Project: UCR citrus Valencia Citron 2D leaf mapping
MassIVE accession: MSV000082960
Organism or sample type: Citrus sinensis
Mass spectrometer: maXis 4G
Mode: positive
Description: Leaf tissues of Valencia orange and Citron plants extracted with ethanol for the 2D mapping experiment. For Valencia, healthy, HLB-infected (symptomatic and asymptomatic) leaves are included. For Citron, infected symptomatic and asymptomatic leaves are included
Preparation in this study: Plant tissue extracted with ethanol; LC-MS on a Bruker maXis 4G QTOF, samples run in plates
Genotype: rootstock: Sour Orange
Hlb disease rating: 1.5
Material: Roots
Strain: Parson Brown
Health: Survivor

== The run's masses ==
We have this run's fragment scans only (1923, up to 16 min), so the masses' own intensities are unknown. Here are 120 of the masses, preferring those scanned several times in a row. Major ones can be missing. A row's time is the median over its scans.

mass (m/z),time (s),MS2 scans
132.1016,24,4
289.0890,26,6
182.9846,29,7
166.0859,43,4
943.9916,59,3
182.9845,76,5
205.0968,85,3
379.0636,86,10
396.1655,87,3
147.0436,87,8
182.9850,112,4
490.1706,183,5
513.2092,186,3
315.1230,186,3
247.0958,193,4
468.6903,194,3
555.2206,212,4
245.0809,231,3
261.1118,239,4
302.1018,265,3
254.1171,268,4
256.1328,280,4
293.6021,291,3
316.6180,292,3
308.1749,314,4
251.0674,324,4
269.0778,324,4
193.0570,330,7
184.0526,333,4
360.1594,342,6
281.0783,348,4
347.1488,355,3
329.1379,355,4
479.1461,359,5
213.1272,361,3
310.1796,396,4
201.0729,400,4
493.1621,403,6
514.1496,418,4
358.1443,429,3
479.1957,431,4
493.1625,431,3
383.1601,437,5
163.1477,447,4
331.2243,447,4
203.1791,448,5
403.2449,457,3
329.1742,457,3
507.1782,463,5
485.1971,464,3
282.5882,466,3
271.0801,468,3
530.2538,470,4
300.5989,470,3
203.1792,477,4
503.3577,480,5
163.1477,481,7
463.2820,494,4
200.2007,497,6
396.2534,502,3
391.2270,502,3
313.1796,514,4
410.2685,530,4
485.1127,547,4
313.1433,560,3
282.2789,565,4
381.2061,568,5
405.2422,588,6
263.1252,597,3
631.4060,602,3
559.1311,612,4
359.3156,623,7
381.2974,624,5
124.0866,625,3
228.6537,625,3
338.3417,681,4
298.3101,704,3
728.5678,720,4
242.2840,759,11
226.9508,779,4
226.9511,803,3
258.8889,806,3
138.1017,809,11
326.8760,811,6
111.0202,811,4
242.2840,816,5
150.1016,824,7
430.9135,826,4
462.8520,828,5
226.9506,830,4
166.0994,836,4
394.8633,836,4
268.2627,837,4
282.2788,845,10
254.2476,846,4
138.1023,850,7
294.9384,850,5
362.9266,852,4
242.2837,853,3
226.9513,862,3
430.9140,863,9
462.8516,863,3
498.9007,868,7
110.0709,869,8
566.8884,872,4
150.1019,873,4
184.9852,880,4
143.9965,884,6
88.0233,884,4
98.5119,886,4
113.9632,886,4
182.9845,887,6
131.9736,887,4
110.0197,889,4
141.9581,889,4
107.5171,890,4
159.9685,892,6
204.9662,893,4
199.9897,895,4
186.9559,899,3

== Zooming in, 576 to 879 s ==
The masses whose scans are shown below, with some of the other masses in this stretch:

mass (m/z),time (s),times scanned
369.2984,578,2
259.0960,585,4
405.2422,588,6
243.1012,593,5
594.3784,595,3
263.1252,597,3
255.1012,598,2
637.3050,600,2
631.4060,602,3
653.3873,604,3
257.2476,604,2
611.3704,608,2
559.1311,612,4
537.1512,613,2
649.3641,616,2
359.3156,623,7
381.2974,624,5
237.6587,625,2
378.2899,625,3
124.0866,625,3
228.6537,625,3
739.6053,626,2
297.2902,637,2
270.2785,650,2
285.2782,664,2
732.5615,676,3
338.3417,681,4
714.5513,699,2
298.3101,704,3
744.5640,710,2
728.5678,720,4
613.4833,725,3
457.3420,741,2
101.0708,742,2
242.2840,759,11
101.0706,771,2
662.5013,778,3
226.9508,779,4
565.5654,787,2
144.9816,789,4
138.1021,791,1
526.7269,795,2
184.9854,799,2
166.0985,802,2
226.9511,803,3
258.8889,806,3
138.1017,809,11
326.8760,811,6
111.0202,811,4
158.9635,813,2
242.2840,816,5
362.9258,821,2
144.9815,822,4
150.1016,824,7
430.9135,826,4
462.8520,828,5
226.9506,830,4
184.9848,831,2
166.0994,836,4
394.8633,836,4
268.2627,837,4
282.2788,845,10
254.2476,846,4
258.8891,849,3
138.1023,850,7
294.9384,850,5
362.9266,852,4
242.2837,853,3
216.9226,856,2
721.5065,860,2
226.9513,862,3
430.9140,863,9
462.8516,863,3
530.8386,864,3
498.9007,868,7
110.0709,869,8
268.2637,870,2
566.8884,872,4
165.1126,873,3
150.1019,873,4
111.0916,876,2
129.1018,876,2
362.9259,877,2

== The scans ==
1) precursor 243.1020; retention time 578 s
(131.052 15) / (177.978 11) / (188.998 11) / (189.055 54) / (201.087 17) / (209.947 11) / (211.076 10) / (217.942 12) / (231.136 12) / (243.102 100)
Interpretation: Best ion formula, uncertain: C15H15O3+.

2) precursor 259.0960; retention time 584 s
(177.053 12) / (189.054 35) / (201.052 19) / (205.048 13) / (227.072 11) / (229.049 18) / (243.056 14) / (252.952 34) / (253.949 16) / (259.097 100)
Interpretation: C15H15O4+; most likely C15H14O4 as [M+H]+. No structure assigned.

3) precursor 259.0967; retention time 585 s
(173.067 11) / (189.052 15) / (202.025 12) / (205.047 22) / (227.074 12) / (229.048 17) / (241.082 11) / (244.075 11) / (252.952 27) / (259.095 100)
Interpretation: Best ion formula, uncertain: C15H15O4+.

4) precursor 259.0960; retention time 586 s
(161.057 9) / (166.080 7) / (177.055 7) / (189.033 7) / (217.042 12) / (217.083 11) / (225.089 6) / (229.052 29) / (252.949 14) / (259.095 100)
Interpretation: Composition C15H15O4+; not identified further. A better scan would help confirm this.

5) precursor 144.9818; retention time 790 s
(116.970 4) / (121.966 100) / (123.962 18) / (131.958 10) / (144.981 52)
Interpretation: Reads as inorganic or metal-containing ion. Estimated probability 0.80.

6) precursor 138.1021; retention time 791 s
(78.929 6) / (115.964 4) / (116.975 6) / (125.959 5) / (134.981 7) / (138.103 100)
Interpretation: Best ion formula, uncertain: C7H12N3+.

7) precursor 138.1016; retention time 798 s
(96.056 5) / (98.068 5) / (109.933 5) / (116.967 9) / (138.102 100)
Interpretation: Best ion formula, uncertain: C7H12N3+.

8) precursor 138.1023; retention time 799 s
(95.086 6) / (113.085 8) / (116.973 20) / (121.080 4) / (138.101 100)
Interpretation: C7H12N3+; most likely C7H11N3 as [M+H]+. No structure assigned.

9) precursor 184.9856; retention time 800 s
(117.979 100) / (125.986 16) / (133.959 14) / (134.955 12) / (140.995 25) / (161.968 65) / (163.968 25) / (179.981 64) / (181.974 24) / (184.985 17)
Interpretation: Reads as inorganic or metal-containing ion. Estimated probability 0.80.

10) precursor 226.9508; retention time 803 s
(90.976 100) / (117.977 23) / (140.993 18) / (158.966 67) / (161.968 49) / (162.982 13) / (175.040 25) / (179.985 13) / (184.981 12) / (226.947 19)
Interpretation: Reads as salt cluster ion. A better scan would help confirm this. Estimated probability 0.78.

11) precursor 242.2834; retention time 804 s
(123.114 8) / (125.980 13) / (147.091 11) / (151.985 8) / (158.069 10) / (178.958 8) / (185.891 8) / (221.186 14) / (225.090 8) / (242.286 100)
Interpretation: Composition C16H36N+; not identified further. A better scan would help confirm this.

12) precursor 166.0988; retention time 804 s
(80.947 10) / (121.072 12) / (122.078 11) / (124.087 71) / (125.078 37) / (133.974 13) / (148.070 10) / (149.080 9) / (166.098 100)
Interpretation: Best ion formula, uncertain: C8H12N3O+. A better scan would help confirm this.

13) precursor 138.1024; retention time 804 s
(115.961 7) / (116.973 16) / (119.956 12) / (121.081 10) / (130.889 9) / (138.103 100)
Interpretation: Best ion formula, uncertain: C7H12N3+.

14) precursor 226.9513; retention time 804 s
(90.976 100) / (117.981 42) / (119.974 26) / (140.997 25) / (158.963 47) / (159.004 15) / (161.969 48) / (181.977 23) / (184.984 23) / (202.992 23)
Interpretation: Reads as salt cluster ion. Estimated probability 0.80.

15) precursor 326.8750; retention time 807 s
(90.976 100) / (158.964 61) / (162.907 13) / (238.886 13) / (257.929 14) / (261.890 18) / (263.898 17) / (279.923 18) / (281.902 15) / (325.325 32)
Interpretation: Reads as inorganic or metal-containing ion. A better scan would help confirm this. Estimated probability 0.62.

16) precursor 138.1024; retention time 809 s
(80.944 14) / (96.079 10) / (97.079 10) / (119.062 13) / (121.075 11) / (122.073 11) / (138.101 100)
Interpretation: Best ion formula, uncertain: C7H12N3+.

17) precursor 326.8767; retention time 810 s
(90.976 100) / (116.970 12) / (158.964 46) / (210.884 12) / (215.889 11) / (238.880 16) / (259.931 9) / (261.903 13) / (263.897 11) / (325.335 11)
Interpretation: Reads as inorganic or metal-containing ion. A better scan would help confirm this. Estimated probability 0.78.

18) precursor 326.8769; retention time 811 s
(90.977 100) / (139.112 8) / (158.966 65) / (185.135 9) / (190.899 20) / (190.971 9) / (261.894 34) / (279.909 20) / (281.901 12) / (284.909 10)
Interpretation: Reads as inorganic or metal-containing ion. A better scan would help confirm this. Estimated probability 0.76.

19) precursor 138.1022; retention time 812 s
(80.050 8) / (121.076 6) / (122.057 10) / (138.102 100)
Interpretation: C7H12N3+; most likely C7H11N3 as [M+H]+. No structure assigned. Estimated probability 0.92.
Peak formulas, by exact mass: 80.050: C5H6N+ (C2H6N2 lost) | 121.076: C7H9N2+ (NH3 lost) | 138.102: precursor
Possible structures for C7H11N3 [M+H]+ (probability): 4,5,6,7-tetrahydro-1H-indazol-5-amine, NC1CCc2[nH]ncc2C1 0.10 | 2-(2,3-dihydropyridin-2-yl)ethanimidamide, N=C(N)CC1CC=CC=N1 0.04 | 1-(1-aminoethenylimino)penta-2,4-dien-2-amine, C=CC=C(N)C=NC(=C)N 0.04 | other 0.82

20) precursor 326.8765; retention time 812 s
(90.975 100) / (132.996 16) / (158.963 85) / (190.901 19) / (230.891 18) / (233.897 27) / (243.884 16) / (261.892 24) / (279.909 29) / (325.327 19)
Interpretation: Reads as inorganic or metal-containing ion. A better scan would help confirm this. Estimated probability 0.78.

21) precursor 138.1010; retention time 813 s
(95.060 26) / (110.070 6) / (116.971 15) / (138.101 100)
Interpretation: Best ion formula, uncertain: C5H13N3Na+. A better scan would help confirm this.

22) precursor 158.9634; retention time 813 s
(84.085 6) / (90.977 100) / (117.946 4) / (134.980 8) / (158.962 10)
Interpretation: Reads as salt cluster ion. A better scan would help confirm this. Estimated probability 0.95.

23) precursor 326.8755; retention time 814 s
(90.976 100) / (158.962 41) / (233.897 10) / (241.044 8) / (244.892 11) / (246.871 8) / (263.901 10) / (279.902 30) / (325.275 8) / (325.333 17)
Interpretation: Reads as inorganic or metal-containing ion. A better scan would help confirm this. Estimated probability 0.78.

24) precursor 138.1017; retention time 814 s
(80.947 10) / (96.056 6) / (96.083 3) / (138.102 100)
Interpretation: Best ion formula, uncertain: C7H12N3+.

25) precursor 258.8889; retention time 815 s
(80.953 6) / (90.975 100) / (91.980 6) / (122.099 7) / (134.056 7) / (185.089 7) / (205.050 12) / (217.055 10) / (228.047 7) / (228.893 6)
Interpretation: Reads as inorganic or metal-containing ion. A better scan would help confirm this. Estimated probability 0.75.

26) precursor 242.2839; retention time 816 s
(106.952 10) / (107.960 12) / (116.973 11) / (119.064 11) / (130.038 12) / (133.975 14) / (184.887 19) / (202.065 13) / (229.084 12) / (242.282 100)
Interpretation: Best ion formula, uncertain: C16H36N+.

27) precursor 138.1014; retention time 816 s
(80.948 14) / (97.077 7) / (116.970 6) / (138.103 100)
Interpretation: Best ion formula, uncertain: C7H12N3+. A better scan would help confirm this.

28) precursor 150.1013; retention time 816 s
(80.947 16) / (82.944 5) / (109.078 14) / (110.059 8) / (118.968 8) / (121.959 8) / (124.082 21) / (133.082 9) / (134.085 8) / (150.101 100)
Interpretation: Composition C8H12N3+; not identified further. A better scan would help confirm this.

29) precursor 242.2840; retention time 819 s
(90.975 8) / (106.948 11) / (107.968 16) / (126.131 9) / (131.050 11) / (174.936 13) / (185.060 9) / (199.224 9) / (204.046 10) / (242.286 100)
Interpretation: Best ion formula, uncertain: C16H36N+.

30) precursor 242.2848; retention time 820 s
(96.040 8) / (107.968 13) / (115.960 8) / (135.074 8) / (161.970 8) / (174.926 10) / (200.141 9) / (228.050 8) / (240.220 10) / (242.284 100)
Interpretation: Best ion formula, uncertain: C16H36N+. A better scan would help confirm this.

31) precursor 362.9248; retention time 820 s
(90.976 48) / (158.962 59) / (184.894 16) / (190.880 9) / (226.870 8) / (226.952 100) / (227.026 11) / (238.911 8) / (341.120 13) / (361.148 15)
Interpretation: Reads as salt cluster ion. Estimated probability 0.80.

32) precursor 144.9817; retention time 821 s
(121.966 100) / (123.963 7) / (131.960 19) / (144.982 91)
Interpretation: Reads as inorganic or metal-containing ion. Estimated probability 0.80.

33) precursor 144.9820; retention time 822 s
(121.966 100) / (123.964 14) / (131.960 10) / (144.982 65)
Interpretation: Reads as inorganic or metal-containing ion. Estimated probability 0.80.

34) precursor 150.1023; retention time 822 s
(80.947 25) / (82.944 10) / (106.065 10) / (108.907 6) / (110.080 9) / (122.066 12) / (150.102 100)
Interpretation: Composition C8H12N3+; not identified further. A better scan would help confirm this.

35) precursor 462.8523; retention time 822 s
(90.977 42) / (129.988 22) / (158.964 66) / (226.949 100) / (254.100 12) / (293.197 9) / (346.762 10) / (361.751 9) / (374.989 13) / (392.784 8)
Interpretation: Reads as inorganic or metal-containing ion. Estimated probability 0.80.

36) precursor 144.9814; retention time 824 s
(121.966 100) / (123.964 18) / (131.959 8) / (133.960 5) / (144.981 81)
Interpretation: Reads as inorganic or metal-containing ion. Estimated probability 0.80.

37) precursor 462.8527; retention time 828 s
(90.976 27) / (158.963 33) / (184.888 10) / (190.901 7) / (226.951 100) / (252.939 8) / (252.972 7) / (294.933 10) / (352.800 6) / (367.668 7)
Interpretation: Reads as inorganic or metal-containing ion. Estimated probability 0.80.

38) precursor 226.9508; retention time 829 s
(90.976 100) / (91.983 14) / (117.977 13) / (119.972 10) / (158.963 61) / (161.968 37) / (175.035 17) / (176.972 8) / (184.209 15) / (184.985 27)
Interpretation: Reads as salt cluster ion. Estimated probability 0.80.

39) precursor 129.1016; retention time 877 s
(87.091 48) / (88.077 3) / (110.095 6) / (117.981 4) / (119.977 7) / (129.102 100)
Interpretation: C6H13N2O+; most likely C6H12N2O as [M+H]+. No structure assigned. Estimated probability 0.93.
Peak formulas, by exact mass: 87.091: C4H11N2+ (C2H2O lost) | 88.077: C4H10NO+ (C2H3N lost) | 129.102: precursor

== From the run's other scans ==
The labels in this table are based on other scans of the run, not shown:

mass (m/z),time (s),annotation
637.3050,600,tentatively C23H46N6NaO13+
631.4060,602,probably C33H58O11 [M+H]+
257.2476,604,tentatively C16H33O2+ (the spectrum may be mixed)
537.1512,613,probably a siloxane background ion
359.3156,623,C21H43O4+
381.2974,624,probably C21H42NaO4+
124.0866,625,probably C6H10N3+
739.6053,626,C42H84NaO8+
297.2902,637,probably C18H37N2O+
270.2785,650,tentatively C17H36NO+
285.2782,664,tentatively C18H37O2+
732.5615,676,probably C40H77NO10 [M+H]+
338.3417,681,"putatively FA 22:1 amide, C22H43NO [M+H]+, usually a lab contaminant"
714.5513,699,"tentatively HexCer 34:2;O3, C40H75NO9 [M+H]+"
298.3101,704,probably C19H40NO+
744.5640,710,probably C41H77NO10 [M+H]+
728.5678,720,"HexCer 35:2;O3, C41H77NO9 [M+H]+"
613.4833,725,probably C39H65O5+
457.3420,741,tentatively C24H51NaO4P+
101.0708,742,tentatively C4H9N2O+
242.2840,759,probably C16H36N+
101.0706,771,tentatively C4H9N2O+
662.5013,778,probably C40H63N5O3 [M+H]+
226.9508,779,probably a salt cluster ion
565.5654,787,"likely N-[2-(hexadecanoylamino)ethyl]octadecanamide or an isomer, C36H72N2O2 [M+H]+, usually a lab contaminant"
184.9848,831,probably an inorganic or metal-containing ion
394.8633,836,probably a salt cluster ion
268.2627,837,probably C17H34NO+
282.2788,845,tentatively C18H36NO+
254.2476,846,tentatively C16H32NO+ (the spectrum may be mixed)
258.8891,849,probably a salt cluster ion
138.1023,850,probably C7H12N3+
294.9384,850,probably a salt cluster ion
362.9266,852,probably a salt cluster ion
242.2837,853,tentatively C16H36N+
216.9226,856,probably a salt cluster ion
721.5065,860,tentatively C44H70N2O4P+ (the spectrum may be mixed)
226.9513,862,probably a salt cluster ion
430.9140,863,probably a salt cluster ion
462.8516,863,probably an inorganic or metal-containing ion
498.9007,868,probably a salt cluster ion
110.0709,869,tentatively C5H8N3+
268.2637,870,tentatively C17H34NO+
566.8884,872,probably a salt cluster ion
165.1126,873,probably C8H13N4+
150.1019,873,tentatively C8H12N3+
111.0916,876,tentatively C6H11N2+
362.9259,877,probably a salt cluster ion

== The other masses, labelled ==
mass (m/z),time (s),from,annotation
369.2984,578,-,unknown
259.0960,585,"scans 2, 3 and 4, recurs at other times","probably C15H14O4 [M+H]+ (perhaps background, or a peak's tail)"
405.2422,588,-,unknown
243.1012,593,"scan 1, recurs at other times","tentatively C15H15O3+ (perhaps background, or a peak's tail)"
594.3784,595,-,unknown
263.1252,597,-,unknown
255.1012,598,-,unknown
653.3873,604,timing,probably [M+Na]+ of the molecule that gives 631.4060 (C33H58O11)
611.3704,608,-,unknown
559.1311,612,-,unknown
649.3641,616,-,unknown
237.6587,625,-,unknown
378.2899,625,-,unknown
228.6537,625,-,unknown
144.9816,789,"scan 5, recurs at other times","probably an inorganic or metal-containing ion (perhaps background, or a peak's tail)"
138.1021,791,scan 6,tentatively C7H12N3+
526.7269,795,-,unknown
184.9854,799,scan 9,probably an inorganic or metal-containing ion
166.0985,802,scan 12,tentatively C8H12N3O+
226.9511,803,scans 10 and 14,probably a salt cluster ion
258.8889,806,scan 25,probably an inorganic or metal-containing ion
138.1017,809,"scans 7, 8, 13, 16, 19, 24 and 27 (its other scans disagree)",probably C7H11N3 [M+H]+
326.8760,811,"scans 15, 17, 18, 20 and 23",probably an inorganic or metal-containing ion
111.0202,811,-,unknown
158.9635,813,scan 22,probably a salt cluster ion
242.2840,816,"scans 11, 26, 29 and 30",probably C16H36N+
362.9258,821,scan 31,probably a salt cluster ion
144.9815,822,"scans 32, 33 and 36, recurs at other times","probably an inorganic or metal-containing ion (perhaps background, or a peak's tail)"
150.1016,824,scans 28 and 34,probably C8H12N3+
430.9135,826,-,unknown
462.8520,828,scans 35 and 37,probably an inorganic or metal-containing ion
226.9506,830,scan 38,probably a salt cluster ion
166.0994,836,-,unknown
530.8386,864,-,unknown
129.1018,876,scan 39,probably C6H12N2O [M+H]+

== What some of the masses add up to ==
- At 602 s, 2 masses probably come from one molecule, C33H58O11: 631.4060 [M+H]+ and 653.3873 [M+Na]+.